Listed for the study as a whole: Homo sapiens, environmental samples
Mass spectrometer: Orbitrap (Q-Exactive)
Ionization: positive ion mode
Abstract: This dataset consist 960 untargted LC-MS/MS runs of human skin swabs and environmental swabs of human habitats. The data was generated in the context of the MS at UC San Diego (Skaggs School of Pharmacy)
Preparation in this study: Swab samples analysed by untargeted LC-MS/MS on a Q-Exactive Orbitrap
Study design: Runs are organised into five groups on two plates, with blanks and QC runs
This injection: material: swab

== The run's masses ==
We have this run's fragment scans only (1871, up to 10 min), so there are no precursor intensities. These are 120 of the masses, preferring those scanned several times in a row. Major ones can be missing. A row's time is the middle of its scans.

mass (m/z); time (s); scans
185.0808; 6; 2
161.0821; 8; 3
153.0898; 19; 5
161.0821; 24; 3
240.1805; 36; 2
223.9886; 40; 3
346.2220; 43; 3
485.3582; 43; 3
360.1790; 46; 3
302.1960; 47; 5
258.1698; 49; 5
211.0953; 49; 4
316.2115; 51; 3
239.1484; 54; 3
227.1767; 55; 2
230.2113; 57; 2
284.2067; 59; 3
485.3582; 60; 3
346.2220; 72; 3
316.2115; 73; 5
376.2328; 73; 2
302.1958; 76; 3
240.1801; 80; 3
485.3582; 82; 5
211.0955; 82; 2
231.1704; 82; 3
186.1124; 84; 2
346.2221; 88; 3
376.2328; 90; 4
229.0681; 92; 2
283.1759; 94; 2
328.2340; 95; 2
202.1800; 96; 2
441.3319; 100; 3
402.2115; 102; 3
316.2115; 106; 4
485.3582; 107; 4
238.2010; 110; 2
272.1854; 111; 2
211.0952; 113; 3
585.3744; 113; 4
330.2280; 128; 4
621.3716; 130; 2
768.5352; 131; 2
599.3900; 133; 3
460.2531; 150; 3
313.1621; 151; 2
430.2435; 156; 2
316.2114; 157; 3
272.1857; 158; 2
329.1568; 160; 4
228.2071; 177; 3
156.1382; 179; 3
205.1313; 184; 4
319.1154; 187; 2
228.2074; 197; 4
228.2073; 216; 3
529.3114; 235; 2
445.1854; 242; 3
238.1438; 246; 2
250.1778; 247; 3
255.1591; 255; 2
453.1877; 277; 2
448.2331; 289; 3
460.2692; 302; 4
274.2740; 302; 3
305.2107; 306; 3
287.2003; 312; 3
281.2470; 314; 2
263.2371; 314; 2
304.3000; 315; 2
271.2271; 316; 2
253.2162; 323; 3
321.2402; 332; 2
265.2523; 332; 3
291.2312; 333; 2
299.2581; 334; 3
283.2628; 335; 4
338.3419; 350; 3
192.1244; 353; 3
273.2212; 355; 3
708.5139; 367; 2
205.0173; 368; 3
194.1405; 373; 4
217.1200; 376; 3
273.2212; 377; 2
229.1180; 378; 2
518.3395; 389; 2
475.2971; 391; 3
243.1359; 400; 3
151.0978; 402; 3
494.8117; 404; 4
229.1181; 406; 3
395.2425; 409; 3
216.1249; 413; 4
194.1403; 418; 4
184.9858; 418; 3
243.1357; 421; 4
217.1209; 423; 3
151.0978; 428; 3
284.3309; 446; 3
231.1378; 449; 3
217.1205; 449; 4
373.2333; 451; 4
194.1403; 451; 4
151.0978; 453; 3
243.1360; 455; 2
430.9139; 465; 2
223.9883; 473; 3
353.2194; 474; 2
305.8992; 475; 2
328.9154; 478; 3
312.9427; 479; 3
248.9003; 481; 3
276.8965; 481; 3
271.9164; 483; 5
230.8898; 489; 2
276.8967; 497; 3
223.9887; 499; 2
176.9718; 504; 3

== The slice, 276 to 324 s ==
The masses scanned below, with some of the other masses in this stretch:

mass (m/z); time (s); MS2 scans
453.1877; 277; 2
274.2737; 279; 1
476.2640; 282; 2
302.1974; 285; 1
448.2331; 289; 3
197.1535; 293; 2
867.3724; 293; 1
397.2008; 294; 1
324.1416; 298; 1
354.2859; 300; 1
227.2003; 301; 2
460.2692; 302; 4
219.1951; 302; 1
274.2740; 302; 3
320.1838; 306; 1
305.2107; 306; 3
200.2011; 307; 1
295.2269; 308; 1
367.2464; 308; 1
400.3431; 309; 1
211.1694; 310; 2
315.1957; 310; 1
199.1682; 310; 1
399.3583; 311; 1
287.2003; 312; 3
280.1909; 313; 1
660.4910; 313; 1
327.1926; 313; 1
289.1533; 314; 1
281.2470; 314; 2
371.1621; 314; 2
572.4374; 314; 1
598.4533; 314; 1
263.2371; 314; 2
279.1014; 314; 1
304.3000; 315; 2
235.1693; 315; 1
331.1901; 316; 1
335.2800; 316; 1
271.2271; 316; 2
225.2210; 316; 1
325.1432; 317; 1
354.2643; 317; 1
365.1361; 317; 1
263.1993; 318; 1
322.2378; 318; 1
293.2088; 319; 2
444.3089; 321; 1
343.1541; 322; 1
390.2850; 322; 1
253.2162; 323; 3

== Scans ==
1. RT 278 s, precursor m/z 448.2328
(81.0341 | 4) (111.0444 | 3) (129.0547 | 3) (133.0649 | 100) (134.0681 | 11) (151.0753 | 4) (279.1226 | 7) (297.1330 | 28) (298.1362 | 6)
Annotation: Ion C24H34NO7+, likely [M+NH4]+ of C24H30O7; structure open. Estimated probability 0.91. Class: Benzene and substituted derivatives.
Fragment ions:
- 81.0341 C5H5O+
- 133.0649 C9H9O+
- 151.0753 C9H11O2+
- 279.1226 C15H19O5+
- 297.1330 C15H21O6+

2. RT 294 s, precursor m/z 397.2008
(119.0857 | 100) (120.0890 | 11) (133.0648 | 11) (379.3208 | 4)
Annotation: Ion formula C24H29O5+; adduct and structure open. Estimated probability 0.96.
Fragment ions:
- 119.0857 C9H11+
- 133.0648 C9H9O+
Ranked candidates for C24H30O6 [M+H-H2O]+:
- Dimethyldibenzylidene sorbitol, Cc1ccc(C2OC3COC(c4ccc(C)c(C)c4)OC3C(C(O)CO)O2)cc1C 0.21
- Cc1ccc(C)c(C2OC3COC(c4cc(C)ccc4C)OC3C(C(O)CO)O2)c1 0.07
- something else 0.72

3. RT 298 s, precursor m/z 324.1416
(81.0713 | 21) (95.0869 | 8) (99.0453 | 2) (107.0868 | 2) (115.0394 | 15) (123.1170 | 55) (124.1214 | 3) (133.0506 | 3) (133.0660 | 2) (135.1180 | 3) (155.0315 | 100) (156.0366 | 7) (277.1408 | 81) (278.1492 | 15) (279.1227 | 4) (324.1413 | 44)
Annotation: Ion C14H23NNaO6+, likely [M+Na]+ of C14H23NO6; structure open. Estimated probability 0.97. Class: Fatty Acyls.
Fragment ions:
- 115.0394 C5H7O3+
- 123.1170 C9H15+
- 155.0315 C5H8NaO4+
- 324.1413 C14H23NNaO6+ precursor

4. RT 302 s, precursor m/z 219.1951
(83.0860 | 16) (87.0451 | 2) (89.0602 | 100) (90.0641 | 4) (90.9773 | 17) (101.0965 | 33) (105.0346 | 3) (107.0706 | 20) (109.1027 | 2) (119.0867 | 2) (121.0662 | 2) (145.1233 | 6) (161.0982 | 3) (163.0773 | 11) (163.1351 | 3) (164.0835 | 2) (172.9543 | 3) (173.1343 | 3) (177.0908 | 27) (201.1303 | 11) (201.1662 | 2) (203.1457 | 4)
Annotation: Ion C12H27O3+, likely [M+H]+ of C12H26O3; structure open. Estimated probability 0.93. Class: Organooxygen compounds.
Fragment ions:
- 83.0860 C6H11+
- 101.0965 C6H13O+
- 107.0706 C4H11O3+
- 145.1233 C8H17O2+ (loss of C4H10O)
Ranked candidates for C12H26O3 [M+H]+:
- 1-[2-(2-butoxyethoxy)ethoxy]butane, CCCCOCCOCCOCCCC 0.49
- something else 0.51

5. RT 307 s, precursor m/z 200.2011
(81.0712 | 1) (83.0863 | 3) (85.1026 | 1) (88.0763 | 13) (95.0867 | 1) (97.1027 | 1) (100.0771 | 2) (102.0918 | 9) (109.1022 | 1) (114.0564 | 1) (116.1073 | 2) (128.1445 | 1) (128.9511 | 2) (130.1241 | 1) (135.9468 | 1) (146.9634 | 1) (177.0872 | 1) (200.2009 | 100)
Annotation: Ion C12H26NO+, likely [M+H]+ of C12H25NO; structure open. Estimated probability 0.99.
Fragment ions:
- 83.0863 C6H11+
- 88.0763 C4H10NO+
- 95.0867 C7H11+
- 102.0918 C5H12NO+ (loss of C7H14)
- 116.1073 C6H14NO+ (loss of C6H12)
- 128.1445 C8H18N+ (loss of C4H8O)
- 200.2009 C12H26NO+ precursor

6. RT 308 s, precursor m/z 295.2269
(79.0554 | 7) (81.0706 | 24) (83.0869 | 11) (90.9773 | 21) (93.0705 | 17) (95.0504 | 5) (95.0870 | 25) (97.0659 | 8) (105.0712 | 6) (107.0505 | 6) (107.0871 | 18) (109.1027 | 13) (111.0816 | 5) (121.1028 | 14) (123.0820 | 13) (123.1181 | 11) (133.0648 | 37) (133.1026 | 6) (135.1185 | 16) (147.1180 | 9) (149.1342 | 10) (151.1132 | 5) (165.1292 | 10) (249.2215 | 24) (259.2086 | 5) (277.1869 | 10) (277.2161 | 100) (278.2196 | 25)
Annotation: Ion formula C18H31O3+; adduct and structure open. Estimated probability 1.00.
Fragment ions:
- 79.0554 C6H7+
- 81.0706 C6H9+
- 93.0705 C7H9+
- 95.0504 C6H7O+
- 97.0659 C6H9O+
- 111.0816 C7H11O+
- 123.1181 C9H15+
- 133.0648 C9H9O+
- 147.1180 C11H15+
- 249.2215 C17H29O+ (loss of CH2O2)
- 277.2161 C18H29O2+ (loss of H2O)

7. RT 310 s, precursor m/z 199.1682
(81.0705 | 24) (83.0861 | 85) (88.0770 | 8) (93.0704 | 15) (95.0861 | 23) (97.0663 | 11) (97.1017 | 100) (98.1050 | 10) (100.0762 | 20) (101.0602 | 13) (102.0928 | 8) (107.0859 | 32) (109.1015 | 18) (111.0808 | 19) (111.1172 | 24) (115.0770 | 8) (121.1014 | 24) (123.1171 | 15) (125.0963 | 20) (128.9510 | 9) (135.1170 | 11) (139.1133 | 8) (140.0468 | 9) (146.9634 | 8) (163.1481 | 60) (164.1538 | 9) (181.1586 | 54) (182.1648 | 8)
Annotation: Ion C12H23O2+, likely [M+H]+ of C12H22O2; structure open. Estimated probability 0.81.
Fragment ions:
- 81.0705 C6H9+
- 83.0861 C6H11+
- 93.0704 C7H9+
- 95.0861 C7H11+
- 97.1017 C7H13+
- 101.0602 C5H9O2+ (loss of C7H14)
- 107.0859 C8H11+
- 109.1015 C8H13+ (loss of C4H10O2)
- 111.0808 C7H11O+ (loss of C5H12O)
- 111.1172 C8H15+ (loss of C4H8O2)
- 121.1014 C9H13+
- 123.1171 C9H15+ (loss of C3H8O2)
- 125.0963 C8H13O+ (loss of C4H10O)
- 135.1170 C10H15+
- 163.1481 C12H19+ (loss of 2 H2O)
- 181.1586 C12H21O+ (loss of H2O)

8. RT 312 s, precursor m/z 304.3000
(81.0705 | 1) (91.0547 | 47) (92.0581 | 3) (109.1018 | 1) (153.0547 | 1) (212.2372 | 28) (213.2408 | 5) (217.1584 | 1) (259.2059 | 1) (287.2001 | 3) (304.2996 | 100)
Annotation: Benzododecinium, CCCCCCCCCCCC[N+](C)(C)Cc1ccccc1 or a close isomer (C21H38N, [M]+). Estimated probability 0.95. Class: Benzene and substituted derivatives.
Fragment ions:
- 91.0547 C7H7+
- 212.2372 C14H30N+ (loss of C7H8)
- 304.2996 C21H38N+ precursor

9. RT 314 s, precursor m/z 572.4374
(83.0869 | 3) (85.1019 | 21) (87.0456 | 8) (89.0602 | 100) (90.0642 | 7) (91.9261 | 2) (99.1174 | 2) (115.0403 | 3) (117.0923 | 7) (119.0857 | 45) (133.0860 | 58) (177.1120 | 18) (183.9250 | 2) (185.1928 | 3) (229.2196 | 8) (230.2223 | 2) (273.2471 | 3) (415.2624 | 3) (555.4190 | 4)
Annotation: Ion C28H62NO10+, likely [M+NH4]+ of C28H58O10; structure open. Estimated probability 0.95. Class: Organooxygen compounds.
Fragment ions:
- 85.1019 C6H13+
- 89.0602 C4H9O2+
- 117.0923 C6H13O2+
- 119.0857 C9H11+
- 133.0860 C6H13O3+
- 177.1120 C8H17O4+
Ranked candidates for C28H58O10 [M+NH4]+:
- CCCCCCCCCCOCCOCCOCCOCCOCCOCCOCCOCCOCCO 0.53
- CC(C)CCCCCCCOCCOCCOCCOCCOCCOCCOCCOCCOCCO 0.04
- something else 0.43

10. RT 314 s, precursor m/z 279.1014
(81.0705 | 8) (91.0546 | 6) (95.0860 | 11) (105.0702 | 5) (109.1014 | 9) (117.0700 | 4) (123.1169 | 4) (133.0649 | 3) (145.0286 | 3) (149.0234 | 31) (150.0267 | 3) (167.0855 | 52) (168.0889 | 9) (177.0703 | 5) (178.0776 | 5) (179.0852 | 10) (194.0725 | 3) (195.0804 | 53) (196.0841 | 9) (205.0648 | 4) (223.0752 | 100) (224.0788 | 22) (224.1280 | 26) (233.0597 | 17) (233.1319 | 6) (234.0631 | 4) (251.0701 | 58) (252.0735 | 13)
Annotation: Ion C18H15O3+, likely [M+H]+ of C18H14O3; structure open. Estimated probability 0.94.
Fragment ions:
- 81.0705 C6H9+
- 91.0546 C7H7+
- 105.0702 C8H9+
- 149.0234 C8H5O3+
- 167.0855 C13H11+
- 177.0703 C14H9+
- 179.0852 C14H11+
- 195.0804 C14H11O+ (loss of C4H4O2)
- 223.0752 C15H11O2+ (loss of C3H4O)
- 233.0597 C16H9O2+ (loss of C2H6O)
- 251.0701 C16H11O3+ (loss of C2H4)
Ranked candidates for C18H14O3 [M+H]+:
- 2-ethoxy-3-phenylnaphthalene-1,4-dione, CCOC1=C(c2ccccc2)C(=O)c2ccccc2C1=O 0.34
- 2-ethoxy-6-phenylnaphthalene-1,4-dione, CCOC1=CC(=O)c2cc(-c3ccccc3)ccc2C1=O 0.12
- 2-(4-ethoxyphenyl)naphthalene-1,4-dione, CCOc1ccc(C2=CC(=O)c3ccccc3C2=O)cc1 0.05
- 2-ethoxy-5-phenylnaphthalene-1,4-dione, CCOC1=CC(=O)c2c(cccc2-c2ccccc2)C1=O 0.03
- something else 0.46

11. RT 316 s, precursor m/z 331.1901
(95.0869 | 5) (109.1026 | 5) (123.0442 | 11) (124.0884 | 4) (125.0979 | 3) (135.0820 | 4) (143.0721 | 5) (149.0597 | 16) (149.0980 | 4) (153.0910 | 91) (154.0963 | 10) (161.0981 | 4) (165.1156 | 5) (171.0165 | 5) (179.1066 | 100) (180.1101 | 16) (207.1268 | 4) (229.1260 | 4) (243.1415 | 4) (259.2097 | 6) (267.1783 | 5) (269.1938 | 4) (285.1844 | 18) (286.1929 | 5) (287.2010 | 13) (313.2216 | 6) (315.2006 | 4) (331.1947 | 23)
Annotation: Ion formula C20H27O4+; adduct and structure open. Estimated probability 0.99.
Fragment ions:
- 123.0442 C7H7O2+
- 149.0597 C9H9O2+
- 153.0910 C9H13O2+
- 179.1066 C11H15O2+
- 285.1844 C19H25O2+ (loss of CH2O2)
- 287.2010 C19H27O2+ (loss of CO2)
- 331.1947 C20H27O4+ precursor

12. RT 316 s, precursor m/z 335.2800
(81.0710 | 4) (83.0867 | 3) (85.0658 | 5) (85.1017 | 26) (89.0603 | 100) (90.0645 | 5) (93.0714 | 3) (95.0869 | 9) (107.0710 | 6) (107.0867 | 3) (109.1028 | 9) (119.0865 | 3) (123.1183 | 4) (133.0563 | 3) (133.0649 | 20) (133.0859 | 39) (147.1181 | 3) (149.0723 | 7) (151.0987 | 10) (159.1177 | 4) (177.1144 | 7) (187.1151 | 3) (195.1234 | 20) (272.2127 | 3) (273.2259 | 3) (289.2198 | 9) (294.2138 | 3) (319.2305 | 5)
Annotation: Ion C18H39O5+, likely [M+H]+ of C18H38O5; structure open. Estimated probability 0.95. Class: Organooxygen compounds.
Fragment ions:
- 85.0658 C5H9O+
- 85.1017 C6H13+
- 107.0710 C4H11O3+
- 195.1234 C8H19O5+

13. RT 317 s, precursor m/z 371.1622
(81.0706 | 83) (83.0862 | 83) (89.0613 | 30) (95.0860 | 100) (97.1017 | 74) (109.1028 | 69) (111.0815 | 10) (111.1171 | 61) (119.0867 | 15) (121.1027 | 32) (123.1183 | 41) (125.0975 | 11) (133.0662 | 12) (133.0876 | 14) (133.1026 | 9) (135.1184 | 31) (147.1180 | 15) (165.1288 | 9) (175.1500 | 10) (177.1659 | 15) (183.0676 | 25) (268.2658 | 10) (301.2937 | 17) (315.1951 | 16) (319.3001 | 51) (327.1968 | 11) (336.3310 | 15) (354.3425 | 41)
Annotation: By mass alone: 111.1171 C8H15+, 97.1017 C7H13+, 95.0860 C7H11+, 83.0862 C6H11+, 81.0706 C6H9+.

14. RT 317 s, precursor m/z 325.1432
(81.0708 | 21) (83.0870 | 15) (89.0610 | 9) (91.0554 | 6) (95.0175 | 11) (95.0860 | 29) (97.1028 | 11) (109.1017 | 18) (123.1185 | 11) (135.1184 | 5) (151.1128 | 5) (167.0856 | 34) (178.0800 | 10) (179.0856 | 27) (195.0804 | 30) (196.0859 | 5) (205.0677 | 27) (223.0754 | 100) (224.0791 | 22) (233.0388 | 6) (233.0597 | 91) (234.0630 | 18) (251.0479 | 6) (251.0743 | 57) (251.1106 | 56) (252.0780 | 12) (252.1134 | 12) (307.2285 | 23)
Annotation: Ion formula C20H21O4+; adduct and structure open. This scan alone may not settle the call.

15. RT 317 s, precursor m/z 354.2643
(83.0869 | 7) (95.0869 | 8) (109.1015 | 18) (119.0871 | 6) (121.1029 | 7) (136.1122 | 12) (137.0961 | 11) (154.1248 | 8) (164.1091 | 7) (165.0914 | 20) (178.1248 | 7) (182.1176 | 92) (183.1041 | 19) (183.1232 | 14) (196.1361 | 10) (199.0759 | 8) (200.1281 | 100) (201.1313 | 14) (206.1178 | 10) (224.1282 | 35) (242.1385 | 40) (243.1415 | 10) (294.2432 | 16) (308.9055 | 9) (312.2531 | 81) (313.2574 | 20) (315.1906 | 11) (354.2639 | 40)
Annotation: Ion formula C20H36NO4+; adduct and structure open. Estimated probability 1.00.
Fragment ions:
- 109.1015 C8H13+
- 136.1122 C9H14N+
- 137.0961 C9H13O+
- 165.0914 C10H13O2+
- 182.1176 C10H16NO2+
- 183.1041 C13H13N+•
- 200.1281 C10H18NO3+
- 224.1282 C12H18NO3+
- 242.1385 C12H20NO4+
- 294.2432 C18H32NO2+ (loss of C2H4O2)
- 312.2531 C18H34NO3+ (loss of C2H2O)
- 354.2639 C20H36NO4+ precursor

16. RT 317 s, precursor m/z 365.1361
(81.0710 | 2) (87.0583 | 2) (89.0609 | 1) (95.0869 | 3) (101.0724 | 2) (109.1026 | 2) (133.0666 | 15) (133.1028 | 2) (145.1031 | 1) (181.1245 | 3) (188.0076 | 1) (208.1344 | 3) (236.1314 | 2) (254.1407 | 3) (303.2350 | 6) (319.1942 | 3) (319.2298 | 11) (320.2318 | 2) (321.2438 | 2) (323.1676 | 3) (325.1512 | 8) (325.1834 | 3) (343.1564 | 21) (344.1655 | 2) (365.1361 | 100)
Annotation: Ion formula C20H22NaO5+; adduct and structure open. This scan alone may not settle the call.

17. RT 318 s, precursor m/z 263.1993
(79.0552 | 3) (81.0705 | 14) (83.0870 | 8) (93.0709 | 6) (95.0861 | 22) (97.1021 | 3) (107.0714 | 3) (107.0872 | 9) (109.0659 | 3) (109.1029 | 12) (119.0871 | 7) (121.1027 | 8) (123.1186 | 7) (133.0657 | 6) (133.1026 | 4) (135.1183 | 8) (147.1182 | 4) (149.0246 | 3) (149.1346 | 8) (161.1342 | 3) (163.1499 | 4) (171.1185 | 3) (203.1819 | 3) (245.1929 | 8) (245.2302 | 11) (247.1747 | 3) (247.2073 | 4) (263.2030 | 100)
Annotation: By mass alone: 97.1021 C7H13+, 95.0861 C7H11+, 81.0705 C6H9+.

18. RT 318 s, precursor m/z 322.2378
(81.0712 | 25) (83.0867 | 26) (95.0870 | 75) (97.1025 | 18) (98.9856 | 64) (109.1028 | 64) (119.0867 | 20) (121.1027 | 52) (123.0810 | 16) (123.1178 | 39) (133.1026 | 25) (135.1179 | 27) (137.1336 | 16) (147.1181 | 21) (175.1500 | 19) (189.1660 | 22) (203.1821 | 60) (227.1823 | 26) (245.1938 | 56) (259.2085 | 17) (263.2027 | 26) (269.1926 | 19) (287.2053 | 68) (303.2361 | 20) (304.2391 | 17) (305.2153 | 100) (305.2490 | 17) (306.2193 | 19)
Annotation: Best ion formula, uncertain: C19H32NO3+. This ion alone may not settle the call.

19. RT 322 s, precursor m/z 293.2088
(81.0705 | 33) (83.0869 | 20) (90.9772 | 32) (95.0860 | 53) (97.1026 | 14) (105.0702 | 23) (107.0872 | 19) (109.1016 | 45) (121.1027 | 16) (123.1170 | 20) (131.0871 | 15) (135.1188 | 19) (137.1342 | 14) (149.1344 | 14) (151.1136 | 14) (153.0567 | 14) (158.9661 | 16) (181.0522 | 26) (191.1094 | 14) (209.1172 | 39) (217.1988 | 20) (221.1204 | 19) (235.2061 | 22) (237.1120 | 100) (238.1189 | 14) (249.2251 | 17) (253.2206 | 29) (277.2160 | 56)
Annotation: By mass alone: 123.1170 C9H15+, 109.1016 C8H13+, 95.0860 C7H11+, 81.0705 C6H9+.

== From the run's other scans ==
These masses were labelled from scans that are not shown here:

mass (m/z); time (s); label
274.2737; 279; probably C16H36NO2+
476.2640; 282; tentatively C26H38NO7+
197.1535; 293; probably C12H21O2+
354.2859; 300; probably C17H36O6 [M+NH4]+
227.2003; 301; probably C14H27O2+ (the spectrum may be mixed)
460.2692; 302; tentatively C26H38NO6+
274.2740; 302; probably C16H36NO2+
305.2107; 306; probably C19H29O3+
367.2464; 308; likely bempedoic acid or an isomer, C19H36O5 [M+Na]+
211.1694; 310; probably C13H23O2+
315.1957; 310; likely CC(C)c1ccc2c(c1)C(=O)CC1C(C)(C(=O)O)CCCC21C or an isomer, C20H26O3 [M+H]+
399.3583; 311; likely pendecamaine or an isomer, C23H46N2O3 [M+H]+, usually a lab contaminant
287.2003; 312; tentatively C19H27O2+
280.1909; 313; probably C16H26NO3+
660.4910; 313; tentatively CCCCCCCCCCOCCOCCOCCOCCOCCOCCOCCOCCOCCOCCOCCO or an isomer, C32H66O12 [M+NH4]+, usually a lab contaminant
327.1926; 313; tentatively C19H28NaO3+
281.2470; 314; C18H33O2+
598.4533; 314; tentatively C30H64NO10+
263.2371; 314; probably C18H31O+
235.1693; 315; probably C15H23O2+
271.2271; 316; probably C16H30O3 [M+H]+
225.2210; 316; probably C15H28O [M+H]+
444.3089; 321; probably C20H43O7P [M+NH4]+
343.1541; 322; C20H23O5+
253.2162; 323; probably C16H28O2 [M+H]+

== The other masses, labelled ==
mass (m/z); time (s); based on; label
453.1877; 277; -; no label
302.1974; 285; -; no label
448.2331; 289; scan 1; probably C24H30O7 [M+NH4]+
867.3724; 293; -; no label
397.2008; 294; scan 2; C24H29O5+
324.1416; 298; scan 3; probably C14H23NO6 [M+Na]+
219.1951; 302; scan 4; probably C12H26O3 [M+H]+
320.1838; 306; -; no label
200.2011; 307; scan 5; probably C12H25NO [M+H]+
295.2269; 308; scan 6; C18H31O3+
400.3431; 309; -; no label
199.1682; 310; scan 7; probably C12H22O2 [M+H]+
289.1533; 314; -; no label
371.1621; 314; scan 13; no label
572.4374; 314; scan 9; probably C28H58O10 [M+NH4]+
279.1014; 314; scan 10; probably C18H14O3 [M+H]+
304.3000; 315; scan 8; Benzododecinium or an isomer, C21H38N [M]+, usually a lab contaminant
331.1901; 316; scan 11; C20H27O4+
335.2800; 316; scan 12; probably C18H38O5 [M+H]+
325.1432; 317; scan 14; probably C20H21O4+
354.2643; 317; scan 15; C20H36NO4+
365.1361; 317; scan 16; probably C20H22NaO5+
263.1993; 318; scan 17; no label
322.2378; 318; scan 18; tentatively C19H32NO3+
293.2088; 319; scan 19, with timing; probably [M+Na]+ of the molecule that gives 271.2271 (C16H30O3)
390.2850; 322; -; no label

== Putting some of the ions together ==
- At 316 s, 2 masses probably come from one molecule, C16H30O3: 271.2271 [M+H]+ and 293.2088 [M+Na]+.